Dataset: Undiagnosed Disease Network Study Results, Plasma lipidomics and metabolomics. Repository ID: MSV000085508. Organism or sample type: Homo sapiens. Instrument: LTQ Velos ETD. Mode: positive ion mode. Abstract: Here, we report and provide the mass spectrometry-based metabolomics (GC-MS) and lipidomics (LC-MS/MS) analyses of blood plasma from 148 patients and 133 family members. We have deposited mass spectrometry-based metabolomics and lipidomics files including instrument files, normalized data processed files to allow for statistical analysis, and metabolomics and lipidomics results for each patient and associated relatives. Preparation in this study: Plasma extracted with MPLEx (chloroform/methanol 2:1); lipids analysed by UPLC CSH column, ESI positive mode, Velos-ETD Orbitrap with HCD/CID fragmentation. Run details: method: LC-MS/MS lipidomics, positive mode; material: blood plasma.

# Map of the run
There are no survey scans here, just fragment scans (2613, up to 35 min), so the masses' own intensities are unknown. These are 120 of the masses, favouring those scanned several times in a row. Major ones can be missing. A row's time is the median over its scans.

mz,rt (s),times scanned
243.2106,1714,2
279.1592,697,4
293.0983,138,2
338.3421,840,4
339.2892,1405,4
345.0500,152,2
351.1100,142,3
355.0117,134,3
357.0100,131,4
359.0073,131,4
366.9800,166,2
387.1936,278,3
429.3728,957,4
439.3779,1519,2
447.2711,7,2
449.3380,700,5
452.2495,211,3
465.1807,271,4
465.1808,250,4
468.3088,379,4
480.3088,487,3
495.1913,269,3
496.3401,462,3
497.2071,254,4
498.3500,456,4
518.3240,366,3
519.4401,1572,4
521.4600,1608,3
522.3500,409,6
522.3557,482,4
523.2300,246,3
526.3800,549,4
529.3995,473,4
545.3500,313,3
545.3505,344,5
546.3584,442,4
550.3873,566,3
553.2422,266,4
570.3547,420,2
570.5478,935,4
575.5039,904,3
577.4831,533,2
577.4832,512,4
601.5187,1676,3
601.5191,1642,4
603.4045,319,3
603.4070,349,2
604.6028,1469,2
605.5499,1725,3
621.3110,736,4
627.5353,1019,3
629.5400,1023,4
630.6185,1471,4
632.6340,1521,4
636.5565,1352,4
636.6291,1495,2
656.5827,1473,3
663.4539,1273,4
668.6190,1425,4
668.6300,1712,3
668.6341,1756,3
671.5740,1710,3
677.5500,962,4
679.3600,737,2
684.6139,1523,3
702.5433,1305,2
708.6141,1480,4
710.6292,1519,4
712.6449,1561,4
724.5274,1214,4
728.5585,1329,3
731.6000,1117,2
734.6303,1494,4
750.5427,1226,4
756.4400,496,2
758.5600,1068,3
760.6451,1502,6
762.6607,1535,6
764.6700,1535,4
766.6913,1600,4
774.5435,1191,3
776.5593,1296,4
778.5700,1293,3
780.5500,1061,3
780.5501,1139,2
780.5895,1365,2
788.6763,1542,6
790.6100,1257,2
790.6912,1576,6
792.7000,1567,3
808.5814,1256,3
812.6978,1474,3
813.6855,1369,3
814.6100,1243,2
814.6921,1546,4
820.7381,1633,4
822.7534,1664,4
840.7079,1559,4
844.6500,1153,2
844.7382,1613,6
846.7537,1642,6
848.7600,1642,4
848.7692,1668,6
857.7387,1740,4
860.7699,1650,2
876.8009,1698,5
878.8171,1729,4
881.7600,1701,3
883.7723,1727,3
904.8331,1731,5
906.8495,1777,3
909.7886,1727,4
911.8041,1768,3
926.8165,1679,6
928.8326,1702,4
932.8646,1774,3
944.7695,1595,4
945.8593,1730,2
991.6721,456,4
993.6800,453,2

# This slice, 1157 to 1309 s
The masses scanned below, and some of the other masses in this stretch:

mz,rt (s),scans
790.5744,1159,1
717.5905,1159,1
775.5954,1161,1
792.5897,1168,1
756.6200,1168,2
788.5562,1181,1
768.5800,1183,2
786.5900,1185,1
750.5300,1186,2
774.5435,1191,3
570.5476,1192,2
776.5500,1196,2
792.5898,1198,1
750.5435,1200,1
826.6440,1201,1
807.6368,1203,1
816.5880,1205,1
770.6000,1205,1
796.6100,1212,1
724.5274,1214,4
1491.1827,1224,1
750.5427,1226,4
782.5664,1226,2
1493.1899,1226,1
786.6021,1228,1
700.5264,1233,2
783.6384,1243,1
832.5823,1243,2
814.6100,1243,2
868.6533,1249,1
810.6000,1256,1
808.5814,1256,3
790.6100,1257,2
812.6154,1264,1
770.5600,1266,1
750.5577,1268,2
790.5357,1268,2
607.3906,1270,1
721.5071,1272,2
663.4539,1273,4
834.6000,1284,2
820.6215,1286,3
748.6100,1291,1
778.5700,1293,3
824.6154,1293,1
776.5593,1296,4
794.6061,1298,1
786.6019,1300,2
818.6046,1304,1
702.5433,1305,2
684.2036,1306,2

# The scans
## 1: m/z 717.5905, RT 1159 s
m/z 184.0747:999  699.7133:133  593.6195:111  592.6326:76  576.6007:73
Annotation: Level 3: SM 35:1;O2 | C40H81N2O6P | [M+H]+. Only the total of carbons and double bonds is known.

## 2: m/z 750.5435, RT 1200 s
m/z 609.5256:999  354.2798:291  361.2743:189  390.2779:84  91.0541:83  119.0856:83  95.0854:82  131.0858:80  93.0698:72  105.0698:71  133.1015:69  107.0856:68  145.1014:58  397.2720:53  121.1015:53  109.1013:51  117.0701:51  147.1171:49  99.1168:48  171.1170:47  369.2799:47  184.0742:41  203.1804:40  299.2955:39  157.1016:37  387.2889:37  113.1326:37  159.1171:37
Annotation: Lipid PE O-38:6 (C43H76NO7P, [M+H]+); chains and positions are not fixed.
Assigned peaks:
91.0541 C7H7+
93.0698 C7H9+
95.0854 C7H11+
99.1168 C7H15+
105.0698 C8H9+
107.0856 C8H11+
109.1013 C8H13+
117.0701 C9H9+
119.0856 C9H11+
121.1015 C9H13+
131.0858 C10H11+
133.1015 C10H13+
145.1014 C11H13+
147.1171 C11H15+
171.1170 C13H15+
184.0742 C5H15NO4P+
354.2798 C24H36NO+
361.2743 C23H37O3+
369.2799 C25H37O2+
609.5256 C41H69O3+ (loss of C2H8NO4P)

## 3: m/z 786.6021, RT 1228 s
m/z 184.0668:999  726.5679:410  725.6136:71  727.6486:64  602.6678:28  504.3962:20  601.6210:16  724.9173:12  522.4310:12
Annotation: Ion formula probably C44H85NO8P+. Some main peaks are unassigned, so the spectrum may be mixed.

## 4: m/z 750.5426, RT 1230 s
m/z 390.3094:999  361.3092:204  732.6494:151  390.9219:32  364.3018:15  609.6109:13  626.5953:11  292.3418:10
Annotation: Ion formula probably C43H77NO7P+. A better scan would help confirm this.

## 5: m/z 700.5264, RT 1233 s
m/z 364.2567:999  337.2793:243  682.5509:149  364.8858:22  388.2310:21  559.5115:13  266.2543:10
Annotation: Ion formula probably C39H75NO7P+. A better scan would help confirm this. Some main peaks are unassigned, so the spectrum may be mixed.

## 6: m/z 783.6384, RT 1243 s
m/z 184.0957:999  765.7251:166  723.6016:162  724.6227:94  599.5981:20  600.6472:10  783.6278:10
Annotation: Ion formula probably C45H88N2O6P+. A better scan would help confirm this.

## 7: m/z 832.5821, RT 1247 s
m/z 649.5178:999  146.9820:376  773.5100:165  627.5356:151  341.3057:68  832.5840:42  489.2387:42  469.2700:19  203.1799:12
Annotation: Tentatively the lipid PC 38:4 (C46H84NO8P, [M+Na]+).
Assigned peaks:
146.9820 C2H5NaO4P+
341.3057 C21H41O3+
489.2387 C25H39NaO6P+
773.5100 C43H75NaO8P+ (loss of C3H9N)
832.5840 precursor

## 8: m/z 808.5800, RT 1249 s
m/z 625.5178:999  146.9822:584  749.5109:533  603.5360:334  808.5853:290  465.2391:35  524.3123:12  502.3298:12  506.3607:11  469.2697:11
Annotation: Ion formula probably C44H84NNaO8P+.
Assigned peaks:
146.9822 C2H5NaO4P+
749.5109 C41H75NaO8P+ (loss of C3H9N)
808.5853 precursor

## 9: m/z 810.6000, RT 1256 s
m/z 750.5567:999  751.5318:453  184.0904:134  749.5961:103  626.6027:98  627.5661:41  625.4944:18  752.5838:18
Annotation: Tentatively the lipid PC 38:4 (C46H85NO8P, [M]+).
Assigned peaks:
750.5567 C44H79O7P+•
751.5318 C43H76O8P+ (loss of C3H9N)

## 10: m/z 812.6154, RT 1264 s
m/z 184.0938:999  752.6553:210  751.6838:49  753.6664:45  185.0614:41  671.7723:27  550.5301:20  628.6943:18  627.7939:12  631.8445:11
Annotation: Ion formula C46H87NO8P+; adduct and structure open. A better scan would help confirm this.

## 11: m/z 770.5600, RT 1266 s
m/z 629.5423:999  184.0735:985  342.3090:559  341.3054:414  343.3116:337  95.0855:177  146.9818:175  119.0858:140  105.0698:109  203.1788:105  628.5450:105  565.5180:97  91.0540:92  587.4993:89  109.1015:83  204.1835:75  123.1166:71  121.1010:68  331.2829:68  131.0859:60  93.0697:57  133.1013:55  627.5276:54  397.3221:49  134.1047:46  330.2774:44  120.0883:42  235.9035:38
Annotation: Precursor loses C2H8NO4P to 629.5423. Low-mass fragments fit 133.1013 C10H13+, 131.0859 C10H11+, 123.1166 C9H15+, 121.1010 C9H13+, 119.0858 C9H11+, 109.1015 C8H13+, 105.0698 C8H9+, 95.0855 C7H11+, 93.0697 C7H9+, 91.0540 C7H7+.

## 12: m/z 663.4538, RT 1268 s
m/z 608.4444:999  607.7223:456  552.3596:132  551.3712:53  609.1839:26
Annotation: Ion formula C42H64O4P+; adduct and structure open. A better scan would help confirm this. Some main peaks are unassigned, so the spectrum may be mixed.

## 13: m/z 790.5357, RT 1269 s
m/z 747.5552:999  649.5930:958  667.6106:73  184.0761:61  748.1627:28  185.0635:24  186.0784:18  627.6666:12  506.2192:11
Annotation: Ion formula probably C43H78NNaO8P+. A better scan would help confirm this.

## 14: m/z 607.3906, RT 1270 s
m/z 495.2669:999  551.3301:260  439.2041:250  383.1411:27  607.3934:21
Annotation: Ion C38H56O4P+, likely [M+H]+ of C38H55O4P; structure open. Likely class: Organic phosphoric acids and derivatives.
Assigned peaks:
439.2041 C26H32O4P+ (loss of C12H24)
495.2669 C30H40O4P+ (loss of C8H16)
551.3301 C34H48O4P+ (loss of C4H8)
607.3934 precursor
Candidates for C38H55O4P [M+H]+, with the chance of each:
0.16 CC(C)(C)c1ccc(OP(=O)(Oc2ccc(C(C)(C)C)cc2C(C)(C)C)Oc2ccc(C(C)(C)C)cc2C(C)(C)C)cc1 (in silico)
0.04 (2-tert-butylphenyl) bis(2,4-ditert-butylphenyl) phosphate, CC(C)(C)c1ccc(OP(=O)(Oc2ccccc2C(C)(C)C)Oc2ccc(C(C)(C)C)cc2C(C)(C)C)c(C(C)(C)C)c1
0.80 none of these

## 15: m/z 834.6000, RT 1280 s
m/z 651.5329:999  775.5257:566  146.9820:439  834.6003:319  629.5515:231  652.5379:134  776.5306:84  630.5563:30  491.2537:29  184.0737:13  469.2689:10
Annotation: Ion formula probably C46H86NNaO8P+. Likely class: Glycerophospholipids.
Assigned peaks:
146.9820 C2H5NaO4P+
775.5257 C43H77NaO8P+ (loss of C3H9N)
834.6003 precursor

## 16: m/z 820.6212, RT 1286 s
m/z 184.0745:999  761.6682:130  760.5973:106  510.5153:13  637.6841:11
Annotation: Lipid: PC O-40:6 (C48H86NO7P, [M+H]+).
Assigned peaks:
184.0745 C5H15NO4P+
760.5973 C46H83NO5P+ (loss of C2H4O2)

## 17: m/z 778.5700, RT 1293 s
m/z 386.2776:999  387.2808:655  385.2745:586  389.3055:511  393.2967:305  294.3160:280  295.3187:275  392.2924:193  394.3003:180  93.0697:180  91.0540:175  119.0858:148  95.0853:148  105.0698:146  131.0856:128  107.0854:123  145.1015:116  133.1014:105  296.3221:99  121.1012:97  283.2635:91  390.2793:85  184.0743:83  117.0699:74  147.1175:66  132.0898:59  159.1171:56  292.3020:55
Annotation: Ion formula probably C45H81NO7P+. A better scan would help confirm this.
Assigned peaks:
91.0540 C7H7+
93.0697 C7H9+
95.0853 C7H11+
105.0698 C8H9+
107.0854 C8H11+
117.0699 C9H9+
119.0858 C9H11+
121.1012 C9H13+
131.0856 C10H11+
133.1014 C10H13+
145.1015 C11H13+
147.1175 C11H15+
159.1171 C12H15+
184.0743 C5H15NO4P+
283.2635 C18H35O2+
294.3160 C20H40N+
385.2745 C25H37O3+
389.3055 C25H41O3+
392.2924 C20H43NO4P+

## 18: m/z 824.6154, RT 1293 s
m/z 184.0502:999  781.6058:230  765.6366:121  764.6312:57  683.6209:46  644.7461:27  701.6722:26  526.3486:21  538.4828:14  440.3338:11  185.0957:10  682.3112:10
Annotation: Ion formula probably C47H87NO8P+. Likely class: Glycerophospholipids. A better scan would help confirm this.

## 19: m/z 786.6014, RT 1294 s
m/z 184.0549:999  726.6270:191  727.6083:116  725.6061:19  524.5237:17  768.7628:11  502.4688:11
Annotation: Ion formula probably C44H85NO8P+. A better scan would help confirm this. Some main peaks are unassigned, so the spectrum may be mixed.

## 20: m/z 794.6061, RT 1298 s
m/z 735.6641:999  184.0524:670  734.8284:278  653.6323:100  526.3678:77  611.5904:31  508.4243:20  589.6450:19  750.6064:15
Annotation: Ion formula probably C46H85NO7P+. Some main peaks are unassigned, so the spectrum may be mixed.

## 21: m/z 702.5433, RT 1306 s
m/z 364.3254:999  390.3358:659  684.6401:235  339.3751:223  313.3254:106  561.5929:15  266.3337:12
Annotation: Ion C39H77NO7P+, likely [M+H]+ of C39H76NO7P; structure open. Likely class: Glycerophospholipids. A better scan would help confirm this.
Assigned peaks:
390.3358 C25H44NO2+

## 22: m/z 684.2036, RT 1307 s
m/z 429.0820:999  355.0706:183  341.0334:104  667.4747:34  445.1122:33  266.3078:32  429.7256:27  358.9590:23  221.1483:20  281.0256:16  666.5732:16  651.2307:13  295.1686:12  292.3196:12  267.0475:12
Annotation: Likely siloxane background ion. A better scan would help confirm this.

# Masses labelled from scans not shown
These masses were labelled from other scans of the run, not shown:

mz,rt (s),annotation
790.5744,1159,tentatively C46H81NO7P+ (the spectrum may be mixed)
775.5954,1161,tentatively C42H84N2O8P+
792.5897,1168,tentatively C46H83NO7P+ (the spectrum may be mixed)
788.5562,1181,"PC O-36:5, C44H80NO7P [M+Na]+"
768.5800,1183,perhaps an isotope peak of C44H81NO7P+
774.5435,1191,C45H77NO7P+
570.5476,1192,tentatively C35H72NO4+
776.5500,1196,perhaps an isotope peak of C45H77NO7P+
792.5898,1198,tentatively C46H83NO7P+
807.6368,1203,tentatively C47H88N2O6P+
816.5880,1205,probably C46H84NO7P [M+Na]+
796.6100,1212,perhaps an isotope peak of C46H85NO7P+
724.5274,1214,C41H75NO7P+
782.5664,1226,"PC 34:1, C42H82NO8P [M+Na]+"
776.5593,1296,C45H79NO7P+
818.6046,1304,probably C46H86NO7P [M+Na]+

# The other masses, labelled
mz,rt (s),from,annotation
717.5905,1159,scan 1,"SM 35:1;O2, C40H81N2O6P [M+H]+"
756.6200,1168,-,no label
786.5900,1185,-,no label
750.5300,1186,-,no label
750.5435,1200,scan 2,"PE O-38:6, C43H76NO7P [M+H]+"
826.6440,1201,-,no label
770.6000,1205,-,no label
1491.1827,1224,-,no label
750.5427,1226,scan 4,tentatively C43H77NO7P+
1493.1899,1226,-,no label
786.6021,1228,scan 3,tentatively C44H85NO8P+ (the spectrum may be mixed)
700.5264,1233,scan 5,tentatively C39H75NO7P+ (the spectrum may be mixed)
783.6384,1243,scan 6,tentatively C45H88N2O6P+
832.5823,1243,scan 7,"tentatively PC 38:4, C46H84NO8P [M+Na]+"
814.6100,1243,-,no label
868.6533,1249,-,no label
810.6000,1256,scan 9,"tentatively PC 38:4, C46H85NO8P [M]+"
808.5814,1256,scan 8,tentatively C44H84NNaO8P+
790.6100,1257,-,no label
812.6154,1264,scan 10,probably C46H87NO8P+
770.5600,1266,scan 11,no label
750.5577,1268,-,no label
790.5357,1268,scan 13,tentatively C43H78NNaO8P+
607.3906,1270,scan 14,probably C38H55O4P [M+H]+
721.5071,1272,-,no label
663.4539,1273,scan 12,probably C42H64O4P+ (the spectrum may be mixed)
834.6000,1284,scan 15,tentatively C46H86NNaO8P+
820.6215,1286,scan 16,"PC O-40:6, C48H86NO7P [M+H]+"
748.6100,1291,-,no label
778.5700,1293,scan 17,tentatively C45H81NO7P+
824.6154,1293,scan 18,tentatively C47H87NO8P+
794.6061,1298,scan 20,tentatively C46H85NO7P+ (the spectrum may be mixed)
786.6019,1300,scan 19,tentatively C44H85NO8P+ (the spectrum may be mixed)
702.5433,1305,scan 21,probably C39H76NO7P [M+H]+
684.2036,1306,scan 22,probably a siloxane background ion